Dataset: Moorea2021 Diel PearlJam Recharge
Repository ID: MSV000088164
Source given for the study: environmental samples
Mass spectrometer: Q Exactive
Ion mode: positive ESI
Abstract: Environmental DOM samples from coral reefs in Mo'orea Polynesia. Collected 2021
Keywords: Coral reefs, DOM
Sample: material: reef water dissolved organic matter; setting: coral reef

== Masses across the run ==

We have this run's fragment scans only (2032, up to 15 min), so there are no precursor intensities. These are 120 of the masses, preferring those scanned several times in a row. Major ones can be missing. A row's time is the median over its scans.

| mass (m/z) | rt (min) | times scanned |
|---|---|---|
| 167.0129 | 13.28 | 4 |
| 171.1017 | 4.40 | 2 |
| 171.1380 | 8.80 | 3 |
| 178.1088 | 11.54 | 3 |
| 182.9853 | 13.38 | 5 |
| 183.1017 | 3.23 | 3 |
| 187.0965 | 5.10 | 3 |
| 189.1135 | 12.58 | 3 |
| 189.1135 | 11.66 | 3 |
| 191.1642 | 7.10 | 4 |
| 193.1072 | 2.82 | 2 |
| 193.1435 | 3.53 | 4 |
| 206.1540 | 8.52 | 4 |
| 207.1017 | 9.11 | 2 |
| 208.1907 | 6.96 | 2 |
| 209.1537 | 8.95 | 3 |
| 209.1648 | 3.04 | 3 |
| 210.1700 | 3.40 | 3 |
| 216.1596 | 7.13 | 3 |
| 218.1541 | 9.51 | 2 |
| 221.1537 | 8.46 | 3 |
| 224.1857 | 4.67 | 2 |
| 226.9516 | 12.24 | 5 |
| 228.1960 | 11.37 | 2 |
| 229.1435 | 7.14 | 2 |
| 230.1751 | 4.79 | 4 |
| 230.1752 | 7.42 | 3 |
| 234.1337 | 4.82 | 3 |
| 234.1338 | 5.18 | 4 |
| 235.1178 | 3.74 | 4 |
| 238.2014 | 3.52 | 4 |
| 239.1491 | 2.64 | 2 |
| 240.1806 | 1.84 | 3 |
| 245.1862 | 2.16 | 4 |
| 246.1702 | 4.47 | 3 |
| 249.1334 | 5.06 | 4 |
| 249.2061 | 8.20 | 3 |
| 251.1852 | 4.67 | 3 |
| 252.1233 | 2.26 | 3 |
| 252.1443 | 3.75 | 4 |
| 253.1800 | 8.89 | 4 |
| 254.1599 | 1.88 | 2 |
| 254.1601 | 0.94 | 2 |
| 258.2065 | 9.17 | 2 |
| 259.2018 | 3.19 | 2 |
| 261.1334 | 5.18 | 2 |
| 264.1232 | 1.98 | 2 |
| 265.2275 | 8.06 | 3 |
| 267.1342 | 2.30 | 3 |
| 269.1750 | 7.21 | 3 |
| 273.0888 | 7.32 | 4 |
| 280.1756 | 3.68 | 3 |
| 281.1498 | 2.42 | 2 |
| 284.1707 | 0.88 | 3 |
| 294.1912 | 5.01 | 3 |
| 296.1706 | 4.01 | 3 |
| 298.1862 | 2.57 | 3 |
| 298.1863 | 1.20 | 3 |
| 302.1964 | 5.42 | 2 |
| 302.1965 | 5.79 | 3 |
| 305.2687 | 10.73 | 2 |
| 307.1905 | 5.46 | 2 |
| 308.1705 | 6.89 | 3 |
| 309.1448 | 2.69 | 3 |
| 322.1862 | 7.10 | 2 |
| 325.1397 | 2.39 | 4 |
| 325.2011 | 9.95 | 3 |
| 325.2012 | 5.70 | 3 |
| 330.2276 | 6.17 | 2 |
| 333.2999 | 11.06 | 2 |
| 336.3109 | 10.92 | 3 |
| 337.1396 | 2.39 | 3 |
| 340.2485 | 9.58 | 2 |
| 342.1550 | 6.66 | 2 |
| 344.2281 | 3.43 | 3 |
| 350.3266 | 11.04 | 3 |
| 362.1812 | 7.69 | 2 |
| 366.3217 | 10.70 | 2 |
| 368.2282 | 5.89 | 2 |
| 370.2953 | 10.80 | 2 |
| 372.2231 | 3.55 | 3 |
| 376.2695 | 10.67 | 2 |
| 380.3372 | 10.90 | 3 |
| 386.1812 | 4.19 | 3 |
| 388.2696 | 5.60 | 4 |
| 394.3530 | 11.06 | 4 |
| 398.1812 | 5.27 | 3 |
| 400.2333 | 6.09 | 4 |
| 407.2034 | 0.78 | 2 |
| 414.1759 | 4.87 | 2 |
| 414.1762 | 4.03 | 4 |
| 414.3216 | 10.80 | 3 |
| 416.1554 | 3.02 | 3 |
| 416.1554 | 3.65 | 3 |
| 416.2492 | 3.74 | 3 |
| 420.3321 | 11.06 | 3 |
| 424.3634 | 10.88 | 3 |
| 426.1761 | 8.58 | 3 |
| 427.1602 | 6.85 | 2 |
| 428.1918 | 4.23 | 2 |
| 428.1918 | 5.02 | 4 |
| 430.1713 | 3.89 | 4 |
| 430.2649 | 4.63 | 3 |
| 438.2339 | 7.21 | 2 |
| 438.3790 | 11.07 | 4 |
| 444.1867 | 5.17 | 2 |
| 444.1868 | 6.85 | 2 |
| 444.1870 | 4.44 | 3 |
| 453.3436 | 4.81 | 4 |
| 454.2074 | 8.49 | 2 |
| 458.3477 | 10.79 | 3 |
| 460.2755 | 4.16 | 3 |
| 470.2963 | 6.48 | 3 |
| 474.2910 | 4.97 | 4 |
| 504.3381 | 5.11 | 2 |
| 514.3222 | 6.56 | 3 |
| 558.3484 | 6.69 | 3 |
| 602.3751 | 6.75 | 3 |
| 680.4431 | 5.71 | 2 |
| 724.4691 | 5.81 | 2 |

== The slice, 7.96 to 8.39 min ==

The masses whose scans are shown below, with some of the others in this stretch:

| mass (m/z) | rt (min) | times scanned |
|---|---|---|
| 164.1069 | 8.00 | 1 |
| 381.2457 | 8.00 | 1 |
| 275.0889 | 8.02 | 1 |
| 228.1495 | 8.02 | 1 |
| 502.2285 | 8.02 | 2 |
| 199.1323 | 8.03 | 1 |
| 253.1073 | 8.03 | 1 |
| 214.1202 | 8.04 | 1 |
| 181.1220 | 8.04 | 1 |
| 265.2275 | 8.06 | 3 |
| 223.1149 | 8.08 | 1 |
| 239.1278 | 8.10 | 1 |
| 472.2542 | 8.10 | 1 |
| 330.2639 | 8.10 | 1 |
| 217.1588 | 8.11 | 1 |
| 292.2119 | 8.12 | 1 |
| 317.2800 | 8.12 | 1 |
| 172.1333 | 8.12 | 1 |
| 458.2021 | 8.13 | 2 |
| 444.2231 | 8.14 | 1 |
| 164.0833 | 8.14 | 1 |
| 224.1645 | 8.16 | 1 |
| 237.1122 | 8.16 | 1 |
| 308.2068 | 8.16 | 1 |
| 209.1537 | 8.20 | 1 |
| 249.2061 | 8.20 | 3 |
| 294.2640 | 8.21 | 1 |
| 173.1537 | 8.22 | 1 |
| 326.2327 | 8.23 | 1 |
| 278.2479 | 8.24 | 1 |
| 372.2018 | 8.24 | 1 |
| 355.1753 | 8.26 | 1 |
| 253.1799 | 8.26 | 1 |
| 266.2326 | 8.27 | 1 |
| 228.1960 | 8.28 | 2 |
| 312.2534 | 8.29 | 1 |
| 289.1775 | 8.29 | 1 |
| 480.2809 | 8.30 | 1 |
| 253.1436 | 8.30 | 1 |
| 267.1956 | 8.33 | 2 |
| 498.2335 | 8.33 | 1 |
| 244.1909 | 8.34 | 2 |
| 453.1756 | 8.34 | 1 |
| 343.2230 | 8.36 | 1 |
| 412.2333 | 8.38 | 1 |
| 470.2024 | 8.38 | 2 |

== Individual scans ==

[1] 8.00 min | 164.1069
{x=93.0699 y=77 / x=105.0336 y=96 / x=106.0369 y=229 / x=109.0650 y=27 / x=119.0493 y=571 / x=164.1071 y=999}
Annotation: Composition C10H14NO+; not identified further. Likely class: Benzene and substituted derivatives.
Peak formulas, by exact mass:
164.1071 = C10H14NO+ (precursor)
119.0493 = C8H7O+ (C2H7N lost)
109.0650 = C7H9O+ (C3H5N lost)
105.0336 = C7H5O+ (C3H9N lost)
93.0699 = C7H9+ (C3H5NO lost)

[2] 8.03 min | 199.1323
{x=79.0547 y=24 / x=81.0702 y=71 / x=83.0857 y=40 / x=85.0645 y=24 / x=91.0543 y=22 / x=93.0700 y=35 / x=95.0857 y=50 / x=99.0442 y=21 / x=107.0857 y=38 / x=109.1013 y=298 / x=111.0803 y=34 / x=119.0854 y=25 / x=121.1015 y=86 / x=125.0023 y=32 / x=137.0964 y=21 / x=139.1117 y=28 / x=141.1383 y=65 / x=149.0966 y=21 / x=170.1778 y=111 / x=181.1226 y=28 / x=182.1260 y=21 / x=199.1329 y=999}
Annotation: Composition C11H19O3+; not identified further.
Peak formulas, by exact mass:
199.1329 = C11H19O3+ (precursor)
181.1226 = C11H17O2+ (H2O lost)
149.0966 = C10H13O+
139.1117 = C9H15O+ (C2H4O2 lost)
137.0964 = C9H13O+ (C2H6O2 lost)
121.1015 = C9H13+ (C2H6O3 lost)
119.0854 = C9H11+
111.0803 = C7H11O+ (C4H8O2 lost)
109.1013 = C8H13+ (C3H6O3 lost)
107.0857 = C8H11+ (C3H8O3 lost)
99.0442 = C5H7O2+
95.0857 = C7H11+
93.0700 = C7H9+
91.0543 = C7H7+
85.0645 = C5H9O+
83.0857 = C6H11+
81.0702 = C6H9+
79.0547 = C6H7+

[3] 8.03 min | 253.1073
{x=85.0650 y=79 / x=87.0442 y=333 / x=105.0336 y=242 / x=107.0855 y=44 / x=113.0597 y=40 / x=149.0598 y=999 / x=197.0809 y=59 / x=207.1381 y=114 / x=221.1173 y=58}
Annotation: C13H17O5+; most likely C13H16O5 as [M+H]+. No structure assigned. Likely class: Benzene and substituted derivatives.
Peak formulas, by exact mass:
197.0809 = C10H13O4+ (C3H4O lost)
149.0598 = C9H9O2+
113.0597 = C6H9O2+
107.0855 = C8H11+
105.0336 = C7H5O+
87.0442 = C4H7O2+
85.0650 = C5H9O+
Structure candidates for C13H16O5 [M+H]+, most likely first:
2-(2-acetyloxyethoxy)ethyl benzoate, CC(=O)OCCOCCOC(=O)c1ccccc1 (in silico), p=0.17
2-hydroxyethyl 2-(2-phenyl-1,3-dioxolan-2-yl)acetate, O=C(CC1(c2ccccc2)OCCO1)OCCO, p=0.05
something else, p=0.78

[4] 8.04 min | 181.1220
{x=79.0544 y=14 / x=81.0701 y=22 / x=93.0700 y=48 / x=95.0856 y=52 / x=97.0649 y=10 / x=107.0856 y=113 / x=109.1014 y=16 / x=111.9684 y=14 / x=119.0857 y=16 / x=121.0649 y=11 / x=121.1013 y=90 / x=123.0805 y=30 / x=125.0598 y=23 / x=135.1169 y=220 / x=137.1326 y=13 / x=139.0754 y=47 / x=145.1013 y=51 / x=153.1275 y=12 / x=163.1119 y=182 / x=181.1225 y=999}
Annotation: C11H16O2, seen as [M+H]+. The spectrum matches Dihydroactinidiolide, CC1(C)CCCC2(C)OC(=O)C=C12 (MSI level 2). Compound class: Benzofurans.
Peak formulas, by exact mass:
181.1225 = C11H17O2+ (precursor)
163.1119 = C11H15O+ (H2O lost)
153.1275 = C10H17O+ (CO lost)
145.1013 = C11H13+ (2 H2O lost)
139.0754 = C8H11O2+ (C3H6 lost)
137.1326 = C10H17+ (CO2 lost)
135.1169 = C10H15+ (CH2O2 lost)
125.0598 = C7H9O2+ (C4H8 lost)
123.0805 = C8H11O+ (C3H6O lost)
121.1013 = C9H13+ (C2H4O2 lost)
121.0649 = C8H9O+ (C3H8O lost)
119.0857 = C9H11+ (C2H6O2 lost)
109.1014 = C8H13+ (C3H4O2 lost)
107.0856 = C8H11+ (C3H6O2 lost)
97.0649 = C6H9O+ (C5H8O lost)
95.0856 = C7H11+ (C4H6O2 lost)
93.0700 = C7H9+ (C4H8O2 lost)
81.0701 = C6H9+
79.0544 = C6H7+

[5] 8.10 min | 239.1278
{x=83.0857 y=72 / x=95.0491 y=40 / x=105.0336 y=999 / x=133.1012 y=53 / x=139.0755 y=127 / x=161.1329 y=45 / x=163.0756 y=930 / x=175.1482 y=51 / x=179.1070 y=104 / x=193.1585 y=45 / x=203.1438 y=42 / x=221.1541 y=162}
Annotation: C13H19O4+; most likely C13H18O4 as [M+H]+. No structure assigned. Likely class: Benzene and substituted derivatives.
Peak formulas, by exact mass:
179.1070 = C11H15O2+ (C2H4O2 lost)
163.0756 = C10H11O2+ (C3H8O2 lost)
161.1329 = C12H17+ (CH2O4 lost)
139.0755 = C8H11O2+
133.1012 = C10H13+
105.0336 = C7H5O+
95.0491 = C6H7O+
83.0857 = C6H11+

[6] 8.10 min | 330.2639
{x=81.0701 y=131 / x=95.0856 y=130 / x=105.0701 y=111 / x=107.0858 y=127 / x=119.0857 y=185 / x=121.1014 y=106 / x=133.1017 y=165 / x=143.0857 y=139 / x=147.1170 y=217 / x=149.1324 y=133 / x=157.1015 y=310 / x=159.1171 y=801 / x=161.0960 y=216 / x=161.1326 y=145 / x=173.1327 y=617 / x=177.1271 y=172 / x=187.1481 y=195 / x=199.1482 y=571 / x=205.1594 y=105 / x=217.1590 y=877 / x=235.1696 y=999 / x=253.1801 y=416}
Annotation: C18H36NO4+; most likely C18H32O4 as [M+NH4]+. No structure assigned.
Peak formulas, by exact mass:
253.1801 = C15H25O3+
235.1696 = C15H23O2+
217.1590 = C15H21O+
199.1482 = C15H19+
177.1271 = C12H17O+
173.1327 = C13H17+
161.1326 = C12H17+
161.0960 = C11H13O+
159.1171 = C12H15+
157.1015 = C12H13+
149.1324 = C11H17+
147.1170 = C11H15+
143.0857 = C11H11+
133.1017 = C10H13+
121.1014 = C9H13+
119.0857 = C9H11+
107.0858 = C8H11+
105.0701 = C8H9+
95.0856 = C7H11+
81.0701 = C6H9+

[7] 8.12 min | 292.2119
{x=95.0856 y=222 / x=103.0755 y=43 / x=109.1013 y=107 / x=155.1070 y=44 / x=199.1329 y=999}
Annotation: Composition C14H30NO5+; not identified further. Likely class: Fatty Acyls.
Peak formulas, by exact mass:
199.1329 = C11H19O3+
155.1070 = C9H15O2+
109.1013 = C8H13+
103.0755 = C5H11O2+
95.0856 = C7H11+

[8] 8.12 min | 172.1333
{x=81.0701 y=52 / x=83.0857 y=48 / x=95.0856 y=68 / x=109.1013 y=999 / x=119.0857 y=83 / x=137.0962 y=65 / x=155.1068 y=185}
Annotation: Composition C9H18NO2+; not identified further.
Peak formulas, by exact mass:
155.1068 = C9H15O2+ (NH3 lost)
137.0962 = C9H13O+ (H2O + NH3 lost)
119.0857 = C9H11+ (2 H2O + NH3 lost)
109.1013 = C8H13+ (CH5NO2 lost)
95.0856 = C7H11+ (C2H7NO2 lost)
83.0857 = C6H11+ (C3H7NO2 lost)
81.0701 = C6H9+ (C3H9NO2 lost)

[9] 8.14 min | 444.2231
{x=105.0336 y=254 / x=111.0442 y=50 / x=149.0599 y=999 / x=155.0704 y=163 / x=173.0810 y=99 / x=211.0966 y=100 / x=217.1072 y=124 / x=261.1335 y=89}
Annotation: C21H34NO9+; most likely C21H30O9 as [M+NH4]+. No structure assigned. Likely class: Benzene and substituted derivatives.
Peak formulas, by exact mass:
261.1335 = C12H21O6+
217.1072 = C10H17O5+
211.0966 = C11H15O4+
173.0810 = C8H13O4+
155.0704 = C8H11O3+
149.0599 = C9H9O2+
111.0442 = C6H7O2+
105.0336 = C7H5O+
Structure candidates for C21H30O9 [M+NH4]+, most likely first:
O=C(CCCCC(=O)OCCOCCOC(=O)c1ccccc1)OCCOCCO (in silico), p=0.13
O=C(O)CCCCC(=O)OCCOCCOCCOCCOC(=O)c1ccccc1, p=0.08
something else, p=0.79

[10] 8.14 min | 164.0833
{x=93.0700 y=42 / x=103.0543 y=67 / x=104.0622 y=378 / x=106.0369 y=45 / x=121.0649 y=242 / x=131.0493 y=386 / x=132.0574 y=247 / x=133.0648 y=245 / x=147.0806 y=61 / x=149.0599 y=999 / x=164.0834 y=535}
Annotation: The ion is best explained as C10H12O2+.
Peak formulas, by exact mass:
164.0834 = C10H12O2+ (precursor)
149.0599 = C9H9O2+ (CH3 lost)
147.0806 = C10H11O+ (HO lost)
133.0648 = C9H9O+ (CH3O lost)
132.0574 = C9H8O+•
131.0493 = C9H7O+
121.0649 = C8H9O+ (C2H3O lost)
104.0622 = C8H8+•
103.0543 = C8H7+ (C2H5O2 lost)
93.0700 = C7H9+ (C3H3O2 lost)

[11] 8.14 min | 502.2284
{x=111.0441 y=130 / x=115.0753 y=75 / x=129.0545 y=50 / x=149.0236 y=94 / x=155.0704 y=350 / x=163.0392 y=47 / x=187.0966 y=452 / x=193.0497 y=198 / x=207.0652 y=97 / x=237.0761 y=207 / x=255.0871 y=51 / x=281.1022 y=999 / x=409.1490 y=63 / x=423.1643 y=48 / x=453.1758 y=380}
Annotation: C23H36NO11+; most likely C23H32O11 as [M+NH4]+. No structure assigned. Likely class: Carboxylic acids and derivatives.
Peak formulas, by exact mass:
453.1758 = C22H29O10+
423.1643 = C21H27O9+
409.1490 = C20H25O9+
281.1022 = C14H17O6+
255.0871 = C12H15O6+
237.0761 = C12H13O5+
207.0652 = C11H11O4+
193.0497 = C10H9O4+
187.0966 = C9H15O4+
163.0392 = C9H7O3+
155.0704 = C8H11O3+
149.0236 = C8H5O3+
129.0545 = C6H9O3+
115.0753 = C6H11O2+
111.0441 = C6H7O2+

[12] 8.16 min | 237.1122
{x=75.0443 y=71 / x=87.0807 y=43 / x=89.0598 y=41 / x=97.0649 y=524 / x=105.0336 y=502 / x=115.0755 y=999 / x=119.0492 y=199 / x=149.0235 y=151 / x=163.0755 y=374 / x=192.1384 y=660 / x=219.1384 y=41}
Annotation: C13H17O4+; most likely C13H16O4 as [M+H]+. No structure assigned. Likely class: Benzene and substituted derivatives.
Peak formulas, by exact mass:
163.0755 = C10H11O2+ (C3H6O2 lost)
149.0235 = C8H5O3+ (C5H12O lost)
119.0492 = C8H7O+
115.0755 = C6H11O2+
105.0336 = C7H5O+
97.0649 = C6H9O+
89.0598 = C4H9O2+
87.0807 = C5H11O+
75.0443 = C3H7O2+

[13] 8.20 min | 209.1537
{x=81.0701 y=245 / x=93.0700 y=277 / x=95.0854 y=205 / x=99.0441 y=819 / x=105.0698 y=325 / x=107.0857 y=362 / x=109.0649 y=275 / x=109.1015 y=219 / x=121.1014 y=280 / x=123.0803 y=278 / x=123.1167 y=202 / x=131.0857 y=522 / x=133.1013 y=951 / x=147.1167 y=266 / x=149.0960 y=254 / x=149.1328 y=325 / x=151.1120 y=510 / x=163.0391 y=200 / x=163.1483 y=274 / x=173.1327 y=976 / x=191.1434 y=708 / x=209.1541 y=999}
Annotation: Composition C13H21O2+; not identified further.
Peak formulas, by exact mass:
209.1541 = C13H21O2+ (precursor)
191.1434 = C13H19O+ (H2O lost)
173.1327 = C13H17+ (2 H2O lost)
163.1483 = C12H19+ (CH2O2 lost)
151.1120 = C10H15O+ (C3H6O lost)
149.1328 = C11H17+ (C2H4O2 lost)
149.0960 = C10H13O+ (C3H8O lost)
147.1167 = C11H15+ (C2H6O2 lost)
133.1013 = C10H13+ (C3H8O2 lost)
131.0857 = C10H11+
123.1167 = C9H15+ (C4H6O2 lost)
123.0803 = C8H11O+ (C5H10O lost)
121.1014 = C9H13+ (C4H8O2 lost)
109.1015 = C8H13+
109.0649 = C7H9O+
107.0857 = C8H11+
105.0698 = C8H9+
99.0441 = C5H7O2+
95.0854 = C7H11+
93.0700 = C7H9+
81.0701 = C6H9+

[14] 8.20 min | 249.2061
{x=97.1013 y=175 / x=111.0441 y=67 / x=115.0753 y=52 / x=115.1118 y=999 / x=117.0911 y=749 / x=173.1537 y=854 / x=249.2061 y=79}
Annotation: C13H29O4+; most likely C13H28O4 as [M+H]+. No structure assigned. Likely class: Organooxygen compounds.
Peak formulas, by exact mass:
249.2061 = C13H29O4+ (precursor)
173.1537 = C10H21O2+ (C3H8O2 lost)
117.0911 = C6H13O2+
115.1118 = C7H15O+
115.0753 = C6H11O2+
97.1013 = C7H13+

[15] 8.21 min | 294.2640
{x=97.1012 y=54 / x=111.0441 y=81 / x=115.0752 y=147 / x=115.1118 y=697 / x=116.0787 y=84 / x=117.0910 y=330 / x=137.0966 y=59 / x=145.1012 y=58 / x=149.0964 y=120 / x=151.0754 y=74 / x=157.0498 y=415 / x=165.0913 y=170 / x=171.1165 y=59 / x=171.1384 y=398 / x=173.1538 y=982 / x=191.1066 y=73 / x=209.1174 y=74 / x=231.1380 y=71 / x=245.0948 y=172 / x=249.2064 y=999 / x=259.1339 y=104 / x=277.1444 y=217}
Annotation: C15H36NO4+; most likely C15H32O4 as [M+NH4]+. No structure assigned.

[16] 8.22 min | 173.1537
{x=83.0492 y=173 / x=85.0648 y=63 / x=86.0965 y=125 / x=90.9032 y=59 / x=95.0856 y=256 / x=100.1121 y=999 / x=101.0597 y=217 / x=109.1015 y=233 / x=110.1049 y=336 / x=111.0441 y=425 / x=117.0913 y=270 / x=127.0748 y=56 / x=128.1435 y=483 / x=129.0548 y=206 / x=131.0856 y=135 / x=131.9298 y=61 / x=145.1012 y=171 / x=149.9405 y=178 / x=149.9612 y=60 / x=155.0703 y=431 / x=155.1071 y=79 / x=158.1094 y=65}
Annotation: Losses from the precursor: C4H8 to 117.0913. Fragments with one fitting formula: 128.1435 C8H18N+, 117.0913 C6H13O2+, 101.0597 C5H9O2+, 100.1121 C6H14N+, 85.0648 C5H9O+. Formula: undetermined. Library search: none.

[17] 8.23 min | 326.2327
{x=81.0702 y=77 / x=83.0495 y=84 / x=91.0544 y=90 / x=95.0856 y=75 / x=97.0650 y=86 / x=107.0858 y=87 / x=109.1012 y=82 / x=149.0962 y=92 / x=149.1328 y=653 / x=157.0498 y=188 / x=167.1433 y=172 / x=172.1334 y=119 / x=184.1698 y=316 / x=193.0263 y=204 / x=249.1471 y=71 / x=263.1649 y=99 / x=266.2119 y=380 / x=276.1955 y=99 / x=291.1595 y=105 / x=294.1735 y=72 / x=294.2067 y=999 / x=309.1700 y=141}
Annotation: Composition C18H32NO4+; not identified further.
Peak formulas, by exact mass:
294.2067 = C17H28NO3+ (CH4O lost)
276.1955 = C17H26NO2+
266.2119 = C16H28NO2+ (C2H4O2 lost)
263.1649 = C16H23O3+
184.1698 = C11H22NO+
172.1334 = C9H18NO2+
167.1433 = C11H19O+
157.0498 = C7H9O4+
149.1328 = C11H17+
149.0962 = C10H13O+
109.1012 = C8H13+
107.0858 = C8H11+
97.0650 = C6H9O+
95.0856 = C7H11+
91.0544 = C7H7+
83.0495 = C5H7O+
81.0702 = C6H9+

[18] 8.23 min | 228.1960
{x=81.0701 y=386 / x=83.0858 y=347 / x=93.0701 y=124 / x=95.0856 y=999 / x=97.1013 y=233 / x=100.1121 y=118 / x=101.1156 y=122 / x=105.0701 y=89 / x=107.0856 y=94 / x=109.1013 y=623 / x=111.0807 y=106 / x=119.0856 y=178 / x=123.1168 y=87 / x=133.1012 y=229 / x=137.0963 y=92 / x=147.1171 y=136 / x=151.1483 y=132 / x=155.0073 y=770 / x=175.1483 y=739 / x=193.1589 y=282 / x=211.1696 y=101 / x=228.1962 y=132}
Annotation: C13H26NO2+; most likely C13H25NO2 as [M+H]+. No structure assigned. Likely class: Fatty Acyls.
Peak formulas, by exact mass:
228.1962 = C13H26NO2+ (precursor)
211.1696 = C13H23O2+ (NH3 lost)
193.1589 = C13H21O+ (H2O + NH3 lost)
175.1483 = C13H19+ (2 H2O + NH3 lost)
151.1483 = C11H19+ (C2H7NO2 lost)
147.1171 = C11H15+
133.1012 = C10H13+
123.1168 = C9H15+
119.0856 = C9H11+
111.0807 = C7H11O+
109.1013 = C8H13+
107.0856 = C8H11+
105.0701 = C8H9+
100.1121 = C6H14N+
97.1013 = C7H13+
95.0856 = C7H11+
93.0701 = C7H9+
83.0858 = C6H11+
81.0701 = C6H9+
Structure candidates for C13H25NO2 [M+H]+, most likely first:
13-aminotridec-8-enoic acid, NCCCCC=CCCCCCCC(=O)O, p=0.39
something else, p=0.61

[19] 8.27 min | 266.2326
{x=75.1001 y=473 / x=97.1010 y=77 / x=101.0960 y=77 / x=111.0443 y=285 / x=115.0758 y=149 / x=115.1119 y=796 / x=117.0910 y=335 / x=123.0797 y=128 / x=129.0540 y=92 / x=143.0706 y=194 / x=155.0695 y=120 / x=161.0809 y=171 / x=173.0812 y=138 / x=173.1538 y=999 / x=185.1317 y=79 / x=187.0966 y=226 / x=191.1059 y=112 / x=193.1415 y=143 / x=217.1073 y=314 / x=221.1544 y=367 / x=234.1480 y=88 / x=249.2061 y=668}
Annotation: Comes out with scan 14, and the two masses fit one molecule, C13H28O4, as [M+H]+ there and [M+NH4]+ here. The ion is then C13H32NO4+.
Peak formulas, by exact mass:
249.2061 = C13H29O4+ (NH3 lost)
173.1538 = C10H21O2+
123.0797 = C8H11O+
117.0910 = C6H13O2+
115.1119 = C7H15O+
115.0758 = C6H11O2+
101.0960 = C6H13O+
97.1010 = C7H13+

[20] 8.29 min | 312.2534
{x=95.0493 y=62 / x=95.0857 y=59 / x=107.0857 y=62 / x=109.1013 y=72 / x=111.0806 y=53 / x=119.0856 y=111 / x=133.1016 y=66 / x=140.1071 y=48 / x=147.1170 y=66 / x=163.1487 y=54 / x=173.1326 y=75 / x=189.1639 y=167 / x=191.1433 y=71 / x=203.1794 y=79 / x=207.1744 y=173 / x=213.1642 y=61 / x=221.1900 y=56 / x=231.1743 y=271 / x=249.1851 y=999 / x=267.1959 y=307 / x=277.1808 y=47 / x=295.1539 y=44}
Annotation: C18H34NO3+; most likely C18H30O3 as [M+NH4]+. No structure assigned.
Peak formulas, by exact mass:
267.1959 = C16H27O3+ (C2H7N lost)
249.1851 = C16H25O2+
231.1743 = C16H23O+
221.1900 = C15H25O+ (C3H9NO2 lost)
213.1642 = C16H21+
207.1744 = C14H23O+
203.1794 = C15H23+
163.1487 = C12H19+
147.1170 = C11H15+
133.1016 = C10H13+
119.0856 = C9H11+
111.0806 = C7H11O+
109.1013 = C8H13+
107.0857 = C8H11+
95.0857 = C7H11+
95.0493 = C6H7O+

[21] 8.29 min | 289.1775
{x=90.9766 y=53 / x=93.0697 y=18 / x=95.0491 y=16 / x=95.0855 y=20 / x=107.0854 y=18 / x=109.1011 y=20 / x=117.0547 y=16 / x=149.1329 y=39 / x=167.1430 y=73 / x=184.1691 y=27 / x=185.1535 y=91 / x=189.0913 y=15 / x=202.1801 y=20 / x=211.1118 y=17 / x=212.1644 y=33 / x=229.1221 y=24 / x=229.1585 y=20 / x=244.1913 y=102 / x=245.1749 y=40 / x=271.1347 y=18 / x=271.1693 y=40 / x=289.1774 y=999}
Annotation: C16H26NaO3+; most likely C16H26O3 as [M+Na]+. No structure assigned. This ion alone may not settle the call.
Peak formulas, by exact mass:
289.1774 = C16H26NaO3+ (precursor)
229.1585 = C16H21O+
185.1535 = C11H21O2+
167.1430 = C11H19O+
149.1329 = C11H17+
117.0547 = C5H9O3+
109.1011 = C8H13+
107.0854 = C8H11+
95.0855 = C7H11+
95.0491 = C6H7O+
93.0697 = C7H9+

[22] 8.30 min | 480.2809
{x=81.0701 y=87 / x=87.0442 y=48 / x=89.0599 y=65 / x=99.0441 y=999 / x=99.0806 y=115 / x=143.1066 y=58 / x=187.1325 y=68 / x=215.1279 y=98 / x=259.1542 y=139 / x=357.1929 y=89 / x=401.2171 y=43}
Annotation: C22H42NO10+; most likely C22H38O10 as [M+NH4]+. No structure assigned.
Peak formulas, by exact mass:
401.2171 = C20H33O8+
259.1542 = C13H23O5+
215.1279 = C11H19O4+
187.1325 = C10H19O3+
143.1066 = C8H15O2+
99.0806 = C6H11O+
99.0441 = C5H7O2+
89.0599 = C4H9O2+
87.0442 = C4H7O2+
81.0701 = C6H9+

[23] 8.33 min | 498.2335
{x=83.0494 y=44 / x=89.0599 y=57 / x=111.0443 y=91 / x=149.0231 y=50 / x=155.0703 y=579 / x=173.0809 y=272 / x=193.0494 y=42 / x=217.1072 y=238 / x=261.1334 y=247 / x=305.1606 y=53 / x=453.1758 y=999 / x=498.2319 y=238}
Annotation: Tentative composition C24H36NO10+. A better scan would help confirm this.
Peak formulas, by exact mass:
498.2319 = C24H36NO10+ (precursor)
453.1758 = C22H29O10+ (C2H7N lost)
305.1606 = C14H25O7+
261.1334 = C12H21O6+
217.1072 = C10H17O5+
193.0494 = C10H9O4+
173.0809 = C8H13O4+
155.0703 = C8H11O3+
149.0231 = C8H5O3+
111.0443 = C6H7O2+
89.0599 = C4H9O2+
83.0494 = C5H7O+

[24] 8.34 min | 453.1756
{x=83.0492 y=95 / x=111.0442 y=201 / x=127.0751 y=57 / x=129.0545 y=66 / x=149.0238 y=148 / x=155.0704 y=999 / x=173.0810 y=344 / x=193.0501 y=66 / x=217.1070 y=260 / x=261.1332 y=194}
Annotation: C22H29O10+; most likely C22H28O10 as [M+H]+. No structure assigned. Likely class: Carboxylic acids and derivatives.
Peak formulas, by exact mass:
261.1332 = C12H21O6+
217.1070 = C10H17O5+
193.0501 = C10H9O4+
173.0810 = C8H13O4+
155.0704 = C8H11O3+
149.0238 = C8H5O3+
129.0545 = C6H9O3+
127.0751 = C7H11O2+
111.0442 = C6H7O2+
83.0492 = C5H7O+
Structure candidates for C22H28O10 [M+H]+, most likely first:
O=C1CCCCC(=O)OCCOCCOC(=O)c2ccccc2C(=O)OCCOCCO1, p=0.46
O=C1CCCCC(=O)OCCOCCOC(=O)c2cccc(c2)C(=O)OCCOCCO1, p=0.13
something else, p=0.41

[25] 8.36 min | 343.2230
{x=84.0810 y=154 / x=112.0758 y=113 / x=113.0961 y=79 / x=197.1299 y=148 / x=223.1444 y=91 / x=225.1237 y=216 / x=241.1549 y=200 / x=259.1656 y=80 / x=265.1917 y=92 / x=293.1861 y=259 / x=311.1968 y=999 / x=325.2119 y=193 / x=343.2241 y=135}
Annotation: C17H31N2O5+; most likely C17H30N2O5 as [M+H]+. No structure assigned. Likely class: Carboxylic acids and derivatives.
Peak formulas, by exact mass:
343.2241 = C17H31N2O5+ (precursor)
325.2119 = C17H29N2O4+ (H2O lost)
311.1968 = C16H27N2O4+ (CH4O lost)
293.1861 = C16H25N2O3+
265.1917 = C15H25N2O2+ (C2H6O3 lost)
259.1656 = C12H23N2O4+ (C5H8O lost)
241.1549 = C12H21N2O3+
225.1237 = C11H17N2O3+
223.1444 = C12H19N2O2+
113.0961 = C7H13O+
112.0758 = C6H10NO+
84.0810 = C5H10N+

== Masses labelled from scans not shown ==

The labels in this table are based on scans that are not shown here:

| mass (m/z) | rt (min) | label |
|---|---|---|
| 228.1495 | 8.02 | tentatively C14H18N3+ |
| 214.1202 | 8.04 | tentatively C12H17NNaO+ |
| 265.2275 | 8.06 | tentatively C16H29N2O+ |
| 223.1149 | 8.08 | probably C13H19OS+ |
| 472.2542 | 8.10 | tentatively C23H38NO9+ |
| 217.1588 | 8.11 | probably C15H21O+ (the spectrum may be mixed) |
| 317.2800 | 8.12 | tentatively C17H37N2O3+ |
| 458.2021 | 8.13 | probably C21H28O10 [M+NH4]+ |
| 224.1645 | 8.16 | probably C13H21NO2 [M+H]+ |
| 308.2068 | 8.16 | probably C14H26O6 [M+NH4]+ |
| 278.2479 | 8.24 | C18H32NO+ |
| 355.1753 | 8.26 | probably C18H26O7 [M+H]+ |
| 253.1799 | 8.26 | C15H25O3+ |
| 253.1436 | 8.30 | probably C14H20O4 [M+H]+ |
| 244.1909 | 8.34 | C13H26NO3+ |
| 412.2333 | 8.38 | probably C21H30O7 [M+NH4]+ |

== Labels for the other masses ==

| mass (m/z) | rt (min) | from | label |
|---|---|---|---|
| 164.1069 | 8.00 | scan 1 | C10H14NO+ |
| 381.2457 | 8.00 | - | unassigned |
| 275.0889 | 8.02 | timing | probably [M+Na]+ of the molecule that gives 253.1073 (C13H16O5) |
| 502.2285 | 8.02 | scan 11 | probably C23H32O11 [M+NH4]+ |
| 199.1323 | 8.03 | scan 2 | C11H19O3+ |
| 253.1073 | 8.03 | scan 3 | probably C13H16O5 [M+H]+ |
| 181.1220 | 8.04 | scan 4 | putatively Dihydroactinidiolide, C11H16O2 [M+H]+ |
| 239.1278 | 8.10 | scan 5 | probably C13H18O4 [M+H]+ |
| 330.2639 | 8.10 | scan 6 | probably C18H32O4 [M+NH4]+ |
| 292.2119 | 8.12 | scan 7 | C14H30NO5+ |
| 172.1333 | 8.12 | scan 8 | C9H18NO2+ |
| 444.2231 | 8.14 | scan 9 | probably C21H30O9 [M+NH4]+ |
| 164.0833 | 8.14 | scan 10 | C10H12O2+ |
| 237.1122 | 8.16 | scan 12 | probably C13H16O4 [M+H]+ |
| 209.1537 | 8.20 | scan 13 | C13H21O2+ |
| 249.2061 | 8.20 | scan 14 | probably C13H28O4 [M+H]+ |
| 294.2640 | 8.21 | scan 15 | probably C15H32O4 [M+NH4]+ |
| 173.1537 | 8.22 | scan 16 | unassigned |
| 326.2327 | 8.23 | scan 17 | C18H32NO4+ |
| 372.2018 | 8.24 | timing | probably [M+NH4]+ of the molecule that gives 355.1753 (C18H26O7) |
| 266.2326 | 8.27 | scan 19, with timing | probably [M+NH4]+ of the molecule that gives 249.2061 (C13H28O4) |
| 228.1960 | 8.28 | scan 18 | probably C13H25NO2 [M+H]+ |
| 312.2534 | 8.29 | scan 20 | probably C18H30O3 [M+NH4]+ |
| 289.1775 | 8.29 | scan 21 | probably C16H26O3 [M+Na]+ |
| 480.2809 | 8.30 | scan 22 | probably C22H38O10 [M+NH4]+ |
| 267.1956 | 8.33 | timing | probably [M+H]+ of the molecule that gives 289.1775 (C16H26O3) |
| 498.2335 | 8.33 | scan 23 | tentatively C24H36NO10+ |
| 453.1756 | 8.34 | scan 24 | probably C22H28O10 [M+H]+ |
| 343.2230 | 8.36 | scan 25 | probably C17H30N2O5 [M+H]+ |
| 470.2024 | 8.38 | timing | probably [M+NH4]+ of the molecule that gives 453.1756 (C22H28O10) |

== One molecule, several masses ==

- At 8.03 min, 2 masses probably come from one molecule, C13H16O5: 253.1073 [M+H]+ and 275.0889 [M+Na]+.
- At 8.20 min, 2 masses probably come from one molecule, C13H28O4: 249.2061 [M+H]+ and 266.2326 [M+NH4]+.
- At 8.26 min, 2 masses probably come from one molecule, C18H26O7: 355.1753 [M+H]+ and 372.2018 [M+NH4]+.
- At 8.29 min, 2 masses probably come from one molecule, C16H26O3: 289.1775 [M+Na]+ and 267.1956 [M+H]+.
- At 8.34 min, 2 masses probably come from one molecule, C22H28O10: 453.1756 [M+H]+ and 470.2024 [M+NH4]+.